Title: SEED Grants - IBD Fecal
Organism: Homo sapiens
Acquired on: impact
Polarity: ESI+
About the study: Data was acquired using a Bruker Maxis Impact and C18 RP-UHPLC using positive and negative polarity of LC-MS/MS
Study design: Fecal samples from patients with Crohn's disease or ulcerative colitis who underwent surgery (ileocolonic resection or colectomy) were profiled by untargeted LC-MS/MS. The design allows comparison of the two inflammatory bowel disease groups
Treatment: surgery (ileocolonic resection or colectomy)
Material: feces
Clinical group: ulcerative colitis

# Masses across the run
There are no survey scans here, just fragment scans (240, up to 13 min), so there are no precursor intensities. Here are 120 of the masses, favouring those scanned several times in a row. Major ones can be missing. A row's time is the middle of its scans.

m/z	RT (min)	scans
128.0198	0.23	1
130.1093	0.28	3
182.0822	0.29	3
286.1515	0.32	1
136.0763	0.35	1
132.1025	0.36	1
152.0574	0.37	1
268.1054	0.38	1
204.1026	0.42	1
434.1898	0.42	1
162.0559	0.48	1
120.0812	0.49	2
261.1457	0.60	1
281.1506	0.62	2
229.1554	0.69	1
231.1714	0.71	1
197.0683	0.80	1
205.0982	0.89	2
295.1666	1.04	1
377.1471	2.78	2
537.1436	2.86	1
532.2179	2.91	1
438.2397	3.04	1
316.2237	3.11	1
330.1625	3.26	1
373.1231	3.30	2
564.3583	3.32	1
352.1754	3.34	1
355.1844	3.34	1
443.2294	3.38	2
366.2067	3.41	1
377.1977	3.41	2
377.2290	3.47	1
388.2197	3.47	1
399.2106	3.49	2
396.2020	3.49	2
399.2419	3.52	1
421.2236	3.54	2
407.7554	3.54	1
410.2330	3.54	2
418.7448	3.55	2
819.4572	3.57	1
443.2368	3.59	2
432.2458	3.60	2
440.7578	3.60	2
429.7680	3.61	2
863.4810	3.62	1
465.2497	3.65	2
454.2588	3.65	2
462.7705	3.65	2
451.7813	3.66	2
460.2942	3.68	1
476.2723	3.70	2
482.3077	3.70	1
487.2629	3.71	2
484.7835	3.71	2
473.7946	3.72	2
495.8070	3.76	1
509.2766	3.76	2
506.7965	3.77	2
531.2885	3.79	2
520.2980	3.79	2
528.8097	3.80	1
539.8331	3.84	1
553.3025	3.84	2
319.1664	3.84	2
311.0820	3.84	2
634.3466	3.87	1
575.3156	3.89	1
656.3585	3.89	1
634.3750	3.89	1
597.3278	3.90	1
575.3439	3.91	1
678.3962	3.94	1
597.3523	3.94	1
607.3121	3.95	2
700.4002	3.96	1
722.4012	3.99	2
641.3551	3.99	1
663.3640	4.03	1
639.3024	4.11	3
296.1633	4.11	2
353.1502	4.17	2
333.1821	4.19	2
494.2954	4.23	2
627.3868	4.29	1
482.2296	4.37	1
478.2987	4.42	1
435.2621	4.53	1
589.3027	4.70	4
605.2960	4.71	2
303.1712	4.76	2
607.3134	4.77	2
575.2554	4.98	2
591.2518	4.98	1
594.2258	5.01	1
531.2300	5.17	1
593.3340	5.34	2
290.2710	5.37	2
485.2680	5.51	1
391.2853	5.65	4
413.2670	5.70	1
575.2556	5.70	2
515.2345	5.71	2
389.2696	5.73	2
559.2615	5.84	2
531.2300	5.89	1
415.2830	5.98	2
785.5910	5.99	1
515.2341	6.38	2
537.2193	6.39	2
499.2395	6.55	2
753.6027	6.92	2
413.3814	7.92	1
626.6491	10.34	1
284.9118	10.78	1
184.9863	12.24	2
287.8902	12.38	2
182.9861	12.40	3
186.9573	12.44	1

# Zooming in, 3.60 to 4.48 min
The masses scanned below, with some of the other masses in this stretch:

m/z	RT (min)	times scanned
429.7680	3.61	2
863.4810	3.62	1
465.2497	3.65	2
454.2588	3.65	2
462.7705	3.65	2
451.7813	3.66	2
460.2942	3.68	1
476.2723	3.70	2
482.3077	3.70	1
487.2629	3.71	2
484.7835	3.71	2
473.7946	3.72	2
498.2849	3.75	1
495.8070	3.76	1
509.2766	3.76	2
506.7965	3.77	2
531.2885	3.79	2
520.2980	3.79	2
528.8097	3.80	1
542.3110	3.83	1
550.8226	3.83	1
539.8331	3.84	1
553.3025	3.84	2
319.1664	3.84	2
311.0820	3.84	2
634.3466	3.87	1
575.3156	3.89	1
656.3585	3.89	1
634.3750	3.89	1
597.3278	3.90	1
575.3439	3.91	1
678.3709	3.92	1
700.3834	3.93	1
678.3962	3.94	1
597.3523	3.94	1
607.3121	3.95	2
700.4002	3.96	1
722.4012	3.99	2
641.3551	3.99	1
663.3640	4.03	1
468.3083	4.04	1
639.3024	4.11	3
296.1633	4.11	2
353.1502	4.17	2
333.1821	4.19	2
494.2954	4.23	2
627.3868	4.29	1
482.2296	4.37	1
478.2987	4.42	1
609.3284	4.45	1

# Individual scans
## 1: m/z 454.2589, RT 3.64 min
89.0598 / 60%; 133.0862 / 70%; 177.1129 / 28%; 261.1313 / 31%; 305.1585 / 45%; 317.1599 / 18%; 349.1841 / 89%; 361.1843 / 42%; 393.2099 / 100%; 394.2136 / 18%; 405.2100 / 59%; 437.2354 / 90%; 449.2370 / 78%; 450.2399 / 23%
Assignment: Small ions: 89.0598 C4H9O2+. No formula scored well. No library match.

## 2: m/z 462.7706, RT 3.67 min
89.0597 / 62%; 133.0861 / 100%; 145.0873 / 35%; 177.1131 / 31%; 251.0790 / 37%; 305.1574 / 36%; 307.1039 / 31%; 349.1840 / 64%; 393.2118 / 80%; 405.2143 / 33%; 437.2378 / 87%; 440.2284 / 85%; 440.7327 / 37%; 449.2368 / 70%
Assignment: Small ions: 145.0873 C7H13O3+, 89.0597 C4H9O2+. No formula scored well. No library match.

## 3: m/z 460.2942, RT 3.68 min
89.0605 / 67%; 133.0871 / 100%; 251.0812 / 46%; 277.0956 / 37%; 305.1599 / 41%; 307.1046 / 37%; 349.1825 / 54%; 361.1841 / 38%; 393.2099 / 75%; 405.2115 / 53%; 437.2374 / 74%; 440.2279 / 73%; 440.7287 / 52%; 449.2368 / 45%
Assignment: Small ions: 133.0871 C6H13O3+, 89.0605 C4H9O2+. No formula scored well. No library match.

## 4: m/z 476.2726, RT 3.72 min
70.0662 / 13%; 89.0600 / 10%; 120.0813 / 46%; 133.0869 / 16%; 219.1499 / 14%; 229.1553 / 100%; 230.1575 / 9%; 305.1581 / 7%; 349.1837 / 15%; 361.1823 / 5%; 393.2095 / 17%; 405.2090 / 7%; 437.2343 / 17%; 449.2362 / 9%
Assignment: Ion formula probably C20H38N5O8+. The call may need more than this one scan.
Peak assignments:
m/z 229.1553 C11H21N2O3+
m/z 219.1499 C13H19N2O+
m/z 133.0869 C6H13O3+
m/z 120.0813 C8H10N+
m/z 89.0600 C4H9O2+
m/z 70.0662 C4H8N+

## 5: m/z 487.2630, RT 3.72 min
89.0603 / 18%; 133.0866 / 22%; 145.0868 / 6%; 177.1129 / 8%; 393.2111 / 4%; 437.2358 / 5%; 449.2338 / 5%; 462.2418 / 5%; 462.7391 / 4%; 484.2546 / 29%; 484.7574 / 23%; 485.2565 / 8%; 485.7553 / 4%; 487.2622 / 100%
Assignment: Small ions: 89.0603 C4H9O2+. No formula scored well. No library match.

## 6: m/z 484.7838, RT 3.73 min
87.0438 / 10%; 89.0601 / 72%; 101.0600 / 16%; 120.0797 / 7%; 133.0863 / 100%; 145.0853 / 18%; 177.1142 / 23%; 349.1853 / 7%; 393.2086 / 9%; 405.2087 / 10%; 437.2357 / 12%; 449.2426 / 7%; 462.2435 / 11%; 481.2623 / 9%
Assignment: Small ions: 89.0601 C4H9O2+, 87.0438 C4H7O2+. No formula scored well. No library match.

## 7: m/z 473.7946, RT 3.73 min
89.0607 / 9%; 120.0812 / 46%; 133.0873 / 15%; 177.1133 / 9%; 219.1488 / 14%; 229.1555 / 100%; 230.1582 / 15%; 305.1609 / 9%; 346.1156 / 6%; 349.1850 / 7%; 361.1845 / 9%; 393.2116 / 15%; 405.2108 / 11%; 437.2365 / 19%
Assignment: Small ions: 120.0812 C8H10N+, 89.0607 C4H9O2+. No formula scored well. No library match.

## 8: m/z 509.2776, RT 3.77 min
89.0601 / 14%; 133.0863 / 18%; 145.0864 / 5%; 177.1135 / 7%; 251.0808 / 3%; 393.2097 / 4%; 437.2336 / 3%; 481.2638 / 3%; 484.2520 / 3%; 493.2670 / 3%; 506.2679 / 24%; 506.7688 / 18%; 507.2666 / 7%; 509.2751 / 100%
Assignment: Small ions: 89.0601 C4H9O2+. No formula scored well. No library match.

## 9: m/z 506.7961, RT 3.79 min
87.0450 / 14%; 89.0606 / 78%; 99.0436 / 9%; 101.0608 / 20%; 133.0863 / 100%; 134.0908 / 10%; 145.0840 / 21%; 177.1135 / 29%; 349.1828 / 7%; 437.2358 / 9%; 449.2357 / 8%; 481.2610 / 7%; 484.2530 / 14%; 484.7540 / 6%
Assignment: Small ions: 101.0608 C5H9O2+, 89.0606 C4H9O2+, 87.0450 C4H7O2+. No formula scored well. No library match.

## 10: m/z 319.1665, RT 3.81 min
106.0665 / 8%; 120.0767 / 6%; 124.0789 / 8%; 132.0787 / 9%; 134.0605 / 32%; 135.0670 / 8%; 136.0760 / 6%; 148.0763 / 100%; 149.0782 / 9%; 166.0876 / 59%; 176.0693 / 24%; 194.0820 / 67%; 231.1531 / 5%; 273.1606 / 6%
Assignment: C17H23N2O4+; most likely C17H22N2O4 as [M+H]+. No structure assigned.
Peak assignments:
m/z 273.1606 C16H21N2O2+
m/z 194.0820 C10H12NO3+
m/z 166.0876 C9H12NO2+
m/z 148.0763 C9H10NO+
m/z 136.0760 C8H10NO+
m/z 134.0605 C8H8NO+
m/z 106.0665 C7H8N+

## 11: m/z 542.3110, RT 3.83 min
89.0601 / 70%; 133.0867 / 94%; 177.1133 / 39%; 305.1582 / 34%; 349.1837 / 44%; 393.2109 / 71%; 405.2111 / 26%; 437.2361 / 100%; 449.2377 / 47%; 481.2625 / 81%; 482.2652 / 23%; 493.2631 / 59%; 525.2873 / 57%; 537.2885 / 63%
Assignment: Neutral losses: NH3 to 525.2873. Small ions: 89.0601 C4H9O2+. No formula scored well. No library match.

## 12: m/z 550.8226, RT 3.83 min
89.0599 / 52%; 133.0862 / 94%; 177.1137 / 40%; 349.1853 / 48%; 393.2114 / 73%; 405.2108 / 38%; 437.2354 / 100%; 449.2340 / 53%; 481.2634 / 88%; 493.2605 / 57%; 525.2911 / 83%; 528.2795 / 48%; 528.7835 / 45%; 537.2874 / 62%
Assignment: Small ions: 89.0599 C4H9O2+. No formula scored well. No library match.

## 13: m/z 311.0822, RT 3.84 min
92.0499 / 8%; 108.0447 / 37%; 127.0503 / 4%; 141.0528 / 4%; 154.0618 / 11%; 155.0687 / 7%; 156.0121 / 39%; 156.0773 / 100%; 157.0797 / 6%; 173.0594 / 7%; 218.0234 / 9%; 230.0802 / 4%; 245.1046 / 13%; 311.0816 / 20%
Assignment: Likely Sulfadimethoxine, COc1cc(NS(=O)(=O)c2ccc(N)cc2)nc(OC)n1 (C12H14N4O4S, [M+H]+). Likely class: Benzene and substituted derivatives.
Peak assignments:
m/z 311.0816 C12H15N4O4S+ (precursor)
m/z 245.1046 C12H13N4O2+
m/z 218.0234 C6H8N3O4S+
m/z 156.0773 C6H10N3O2+
m/z 156.0121 C6H6NO2S+
m/z 154.0618 C6H8N3O2+
m/z 108.0447 C6H6NO+
m/z 92.0499 C6H6N+
Chance of each structure for C12H14N4O4S [M+H]+:
0.79 Sulfadimethoxine, COc1cc(NS(=O)(=O)c2ccc(N)cc2)nc(OC)n1
0.09 sulphamoprine, COc1cc(OC)nc(NS(=O)(=O)c2ccc(N)cc2)n1
0.05 Sulfadoxine, COc1ncnc(NS(=O)(=O)c2ccc(N)cc2)c1OC
0.07 other

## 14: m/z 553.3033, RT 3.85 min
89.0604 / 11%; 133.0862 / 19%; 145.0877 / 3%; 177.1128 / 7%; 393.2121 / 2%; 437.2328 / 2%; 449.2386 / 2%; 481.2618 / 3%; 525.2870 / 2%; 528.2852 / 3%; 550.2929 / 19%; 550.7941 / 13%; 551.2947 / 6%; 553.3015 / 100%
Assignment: Small ions: 89.0604 C4H9O2+. No formula scored well. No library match.

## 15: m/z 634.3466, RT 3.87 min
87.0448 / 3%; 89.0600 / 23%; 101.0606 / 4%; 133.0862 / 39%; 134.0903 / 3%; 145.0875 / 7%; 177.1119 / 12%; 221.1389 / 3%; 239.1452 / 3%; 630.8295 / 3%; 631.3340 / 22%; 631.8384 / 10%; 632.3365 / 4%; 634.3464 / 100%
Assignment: Small ions: 89.0600 C4H9O2+, 87.0448 C4H7O2+. No formula scored well. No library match.

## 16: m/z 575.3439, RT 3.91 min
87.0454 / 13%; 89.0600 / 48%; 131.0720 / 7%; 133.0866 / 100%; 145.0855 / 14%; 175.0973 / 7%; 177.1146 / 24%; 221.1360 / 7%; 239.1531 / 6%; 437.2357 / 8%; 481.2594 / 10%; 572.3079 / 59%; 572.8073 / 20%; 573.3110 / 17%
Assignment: Small ions: 89.0600 C4H9O2+, 87.0454 C4H7O2+. No formula scored well. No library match.

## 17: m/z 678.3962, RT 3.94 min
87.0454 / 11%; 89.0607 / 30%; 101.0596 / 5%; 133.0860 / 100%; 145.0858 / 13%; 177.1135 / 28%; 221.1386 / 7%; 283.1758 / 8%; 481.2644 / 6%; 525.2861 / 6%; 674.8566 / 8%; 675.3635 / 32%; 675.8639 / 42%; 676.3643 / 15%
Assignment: Small ions: 89.0607 C4H9O2+, 87.0454 C4H7O2+. No formula scored well. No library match.

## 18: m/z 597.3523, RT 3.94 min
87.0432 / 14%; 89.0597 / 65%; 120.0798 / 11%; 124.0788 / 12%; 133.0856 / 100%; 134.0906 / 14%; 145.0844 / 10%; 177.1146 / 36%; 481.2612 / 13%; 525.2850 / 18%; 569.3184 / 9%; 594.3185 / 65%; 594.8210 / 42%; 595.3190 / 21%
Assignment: Small ions: 89.0597 C4H9O2+, 87.0432 C4H7O2+. No formula scored well. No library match.

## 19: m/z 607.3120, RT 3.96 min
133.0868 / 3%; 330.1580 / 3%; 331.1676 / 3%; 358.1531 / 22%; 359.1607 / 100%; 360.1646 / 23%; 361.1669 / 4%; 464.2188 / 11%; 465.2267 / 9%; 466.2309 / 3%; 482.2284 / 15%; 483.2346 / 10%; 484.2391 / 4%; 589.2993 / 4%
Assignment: C33H43N4O7+; most likely C33H42N4O7 as [M+H]+. No structure assigned.
Peak assignments:
m/z 482.2284 C26H32N3O6+
m/z 465.2267 C28H33O6+
m/z 464.2188 C26H30N3O5+
m/z 359.1607 C19H23N2O5+
m/z 358.1531 C19H22N2O5+•

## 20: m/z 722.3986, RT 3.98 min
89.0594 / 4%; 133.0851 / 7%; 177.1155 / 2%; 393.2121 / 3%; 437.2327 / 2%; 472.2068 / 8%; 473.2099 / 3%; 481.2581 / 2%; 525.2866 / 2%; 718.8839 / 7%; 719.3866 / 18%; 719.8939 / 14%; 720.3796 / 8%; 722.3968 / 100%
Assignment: Ion formula probably C34H60NO15+.

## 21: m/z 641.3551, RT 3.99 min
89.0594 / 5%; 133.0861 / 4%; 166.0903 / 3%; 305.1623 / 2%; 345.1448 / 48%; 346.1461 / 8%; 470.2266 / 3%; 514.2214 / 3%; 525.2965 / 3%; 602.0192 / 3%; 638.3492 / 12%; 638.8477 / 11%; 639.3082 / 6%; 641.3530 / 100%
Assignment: Ion formula probably C34H49N4O8+. Another ion of the same compound would help confirm this.
Peak assignments:
m/z 641.3530 C34H49N4O8+ (precursor)
m/z 514.2214 C26H32N3O8+
m/z 345.1448 C18H21N2O5+

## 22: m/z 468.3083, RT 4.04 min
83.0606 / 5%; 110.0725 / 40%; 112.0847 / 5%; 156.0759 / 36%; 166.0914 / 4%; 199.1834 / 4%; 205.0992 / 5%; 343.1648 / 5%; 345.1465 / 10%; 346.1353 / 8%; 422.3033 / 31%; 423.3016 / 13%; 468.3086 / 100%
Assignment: Ion formula C24H42N3O6+; adduct and structure open. A better scan would help confirm this.

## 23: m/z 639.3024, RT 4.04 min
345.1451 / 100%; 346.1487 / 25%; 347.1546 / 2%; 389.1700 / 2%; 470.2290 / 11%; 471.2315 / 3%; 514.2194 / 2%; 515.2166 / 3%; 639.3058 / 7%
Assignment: C33H43N4O9+; most likely C33H42N4O9 as [M+H]+. No structure assigned. Likely class: Tetrapyrroles and derivatives.
Peak assignments:
m/z 639.3058 C33H43N4O9+ (precursor)
m/z 470.2290 C25H32N3O6+
m/z 345.1451 C18H21N2O5+

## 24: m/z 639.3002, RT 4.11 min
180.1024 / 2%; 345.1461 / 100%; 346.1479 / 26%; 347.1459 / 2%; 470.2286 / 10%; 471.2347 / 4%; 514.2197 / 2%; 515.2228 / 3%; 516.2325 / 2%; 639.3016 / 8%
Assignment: C33H43N4O9+; most likely C33H42N4O9 as [M+H]+. No structure assigned. Likely class: Tetrapyrroles and derivatives.
Peak assignments:
m/z 639.3016 C33H43N4O9+ (precursor)
m/z 470.2286 C25H32N3O6+
m/z 345.1461 C18H21N2O5+

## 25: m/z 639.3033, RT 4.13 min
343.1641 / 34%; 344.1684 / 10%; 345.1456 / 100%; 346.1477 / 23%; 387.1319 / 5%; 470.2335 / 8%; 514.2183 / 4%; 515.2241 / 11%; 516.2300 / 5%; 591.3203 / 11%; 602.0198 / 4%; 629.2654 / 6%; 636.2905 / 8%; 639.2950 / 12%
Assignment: C33H43N4O9+; most likely C33H42N4O9 as [M+H]+. No structure assigned. Likely class: Tetrapyrroles and derivatives. A better scan would help confirm this.
Peak assignments:
m/z 514.2183 C26H32N3O8+
m/z 387.1319 C18H19N4O6+
m/z 345.1456 C18H21N2O5+

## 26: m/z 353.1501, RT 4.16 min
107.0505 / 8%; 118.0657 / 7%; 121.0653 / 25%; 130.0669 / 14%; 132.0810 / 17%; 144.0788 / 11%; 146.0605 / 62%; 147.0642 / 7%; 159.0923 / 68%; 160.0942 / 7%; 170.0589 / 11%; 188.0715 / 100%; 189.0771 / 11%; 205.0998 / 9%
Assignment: Level 3: related to the [M+H]+ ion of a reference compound, O=C(CCc1ccccc1)NC(Cc1c[nH]c2ccccc12)C(=O)O, with +O (+15.9949 Da). 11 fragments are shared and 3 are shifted. Ion C20H21N2O4+, neutral C20H20N2O4. Likely change: an extra oxygen (hydroxylated or oxidized form).
Peak assignments:
m/z 188.0715 C11H10NO2+
m/z 170.0589 C8H10O4+•
m/z 159.0923 C10H11N2+
m/z 146.0605 C9H8NO+
m/z 132.0810 C9H10N+
m/z 121.0653 C8H9O+
m/z 118.0657 C8H8N+
m/z 107.0505 C7H7O+

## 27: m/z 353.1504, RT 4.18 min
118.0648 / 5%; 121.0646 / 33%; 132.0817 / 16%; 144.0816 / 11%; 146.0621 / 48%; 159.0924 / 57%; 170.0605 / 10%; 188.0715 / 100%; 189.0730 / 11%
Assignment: Small ions: 144.0816 C10H10N+, 132.0817 C9H10N+. Formula candidates: C12H25N4O6S+ 0.09. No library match.

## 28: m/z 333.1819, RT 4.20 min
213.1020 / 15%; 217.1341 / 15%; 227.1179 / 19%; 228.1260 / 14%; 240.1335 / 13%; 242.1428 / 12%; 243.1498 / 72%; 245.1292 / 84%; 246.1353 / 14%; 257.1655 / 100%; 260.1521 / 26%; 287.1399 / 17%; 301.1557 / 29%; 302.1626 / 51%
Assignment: C18H25N2O4+; most likely C18H24N2O4 as [M+H]+. No structure assigned.
Peak assignments:
m/z 302.1626 C17H22N2O3+•
m/z 301.1557 C17H21N2O3+
m/z 287.1399 C16H19N2O3+
m/z 260.1521 C15H20N2O2+•
m/z 257.1655 C16H21N2O+
m/z 245.1292 C14H17N2O2+
m/z 243.1498 C15H19N2O+
m/z 242.1428 C15H18N2O+•
m/z 228.1260 C14H16N2O+•
m/z 227.1179 C14H15N2O+
m/z 217.1341 C13H17N2O+
m/z 213.1020 C13H13N2O+

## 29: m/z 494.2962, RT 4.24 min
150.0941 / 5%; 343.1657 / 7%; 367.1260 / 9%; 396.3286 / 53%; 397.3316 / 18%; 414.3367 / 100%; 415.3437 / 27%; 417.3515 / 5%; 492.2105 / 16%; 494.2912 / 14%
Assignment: C27H44NO5S+; most likely C27H43NO5S as [M+H]+. No structure assigned.
Peak assignments:
m/z 494.2912 C27H44NO5S+ (precursor)
m/z 414.3367 C27H44NO2+
m/z 396.3286 C27H42NO+
m/z 150.0941 C6H16NOS+

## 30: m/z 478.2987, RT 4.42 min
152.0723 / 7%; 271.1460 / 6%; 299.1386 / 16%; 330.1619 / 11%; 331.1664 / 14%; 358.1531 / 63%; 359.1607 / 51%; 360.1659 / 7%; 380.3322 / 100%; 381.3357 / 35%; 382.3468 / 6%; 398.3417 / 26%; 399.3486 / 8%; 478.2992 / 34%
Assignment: Ion formula probably C27H44NO4S+. A better scan would help confirm this.

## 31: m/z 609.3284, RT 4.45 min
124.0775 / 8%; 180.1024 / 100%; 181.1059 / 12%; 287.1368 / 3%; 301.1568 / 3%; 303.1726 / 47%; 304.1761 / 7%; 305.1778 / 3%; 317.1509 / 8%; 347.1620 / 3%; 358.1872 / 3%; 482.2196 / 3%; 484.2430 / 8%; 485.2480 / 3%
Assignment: C33H45N4O7+; most likely C33H44N4O7 as [M+H]+. No structure assigned. Likely class: Tetrapyrroles and derivatives.
Peak assignments:
m/z 484.2430 C26H34N3O6+
m/z 317.1509 C17H21N2O4+
m/z 303.1726 C17H23N2O3+
m/z 180.1024 C10H14NO2+

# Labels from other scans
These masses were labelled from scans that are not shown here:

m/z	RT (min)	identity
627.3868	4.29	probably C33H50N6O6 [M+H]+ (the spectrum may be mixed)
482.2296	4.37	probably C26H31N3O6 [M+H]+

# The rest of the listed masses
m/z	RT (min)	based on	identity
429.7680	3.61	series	probably a PEG-type polymer or detergent, one of a series with steps of C2H4O
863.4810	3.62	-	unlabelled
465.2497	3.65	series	probably a PEG-type polymer or detergent, one of a series with steps of C2H4O
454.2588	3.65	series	probably a PEG-type polymer or detergent, one of a series with steps of C2H4O
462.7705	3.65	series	probably a PEG-type polymer or detergent, one of a series with steps of C2H4O
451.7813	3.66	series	probably a PEG-type polymer or detergent, one of a series with steps of C2H4O
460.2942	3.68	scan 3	unlabelled
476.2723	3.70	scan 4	tentatively C20H38N5O8+
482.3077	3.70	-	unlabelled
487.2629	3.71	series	probably a PEG-type polymer or detergent, one of a series with steps of C2H4O
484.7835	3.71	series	probably a PEG-type polymer or detergent, one of a series with steps of C2H4O
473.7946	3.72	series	probably a PEG-type polymer or detergent, one of a series with steps of C2H4O
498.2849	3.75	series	probably a PEG-type polymer or detergent, one of a series with steps of C2H4O
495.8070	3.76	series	probably a PEG-type polymer or detergent, one of a series with steps of C2H4O
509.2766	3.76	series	probably a PEG-type polymer or detergent, one of a series with steps of C2H4O
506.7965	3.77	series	probably a PEG-type polymer or detergent, one of a series with steps of C2H4O
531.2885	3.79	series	probably a PEG-type polymer or detergent, one of a series with steps of C2H4O
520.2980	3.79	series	probably a PEG-type polymer or detergent, one of a series with steps of C2H4O
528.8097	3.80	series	probably a PEG-type polymer or detergent, one of a series with steps of C2H4O
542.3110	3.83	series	probably a PEG-type polymer or detergent, one of a series with steps of C2H4O
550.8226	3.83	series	probably a PEG-type polymer or detergent, one of a series with steps of C2H4O
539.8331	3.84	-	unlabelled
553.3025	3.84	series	probably a PEG-type polymer or detergent, one of a series with steps of C2H4O
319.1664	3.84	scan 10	probably C17H22N2O4 [M+H]+
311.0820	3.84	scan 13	likely Sulfadimethoxine, C12H14N4O4S [M+H]+, often an added standard
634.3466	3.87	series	probably a PEG-type polymer or detergent, one of a series with steps of C2H4O
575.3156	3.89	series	probably a PEG-type polymer or detergent, one of a series with steps of C2H4O
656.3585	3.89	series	probably a PEG-type polymer or detergent, one of a series with steps of C2H4O
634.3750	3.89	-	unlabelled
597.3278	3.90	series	probably a PEG-type polymer or detergent, one of a series with steps of C2H4O
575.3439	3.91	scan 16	unlabelled
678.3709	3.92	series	probably a PEG-type polymer or detergent, one of a series with steps of C2H4O
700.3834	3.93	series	probably a PEG-type polymer or detergent, one of a series with steps of C2H4O
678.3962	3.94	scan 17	unlabelled
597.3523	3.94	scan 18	unlabelled
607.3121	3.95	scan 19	probably C33H42N4O7 [M+H]+
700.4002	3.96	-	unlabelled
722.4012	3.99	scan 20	tentatively C34H60NO15+, in a PEG-type series, so probably a contaminant
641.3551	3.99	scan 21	tentatively C34H49N4O8+
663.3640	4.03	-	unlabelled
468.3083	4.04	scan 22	probably C24H42N3O6+
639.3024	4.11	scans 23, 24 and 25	probably C33H42N4O9 [M+H]+
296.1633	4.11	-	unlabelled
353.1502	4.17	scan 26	probably C20H20N2O4 [M+H]+
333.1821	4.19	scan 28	probably C18H24N2O4 [M+H]+
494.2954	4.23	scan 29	probably C27H43NO5S [M+H]+
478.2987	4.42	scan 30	tentatively C27H44NO4S+
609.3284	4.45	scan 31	probably C33H44N4O7 [M+H]+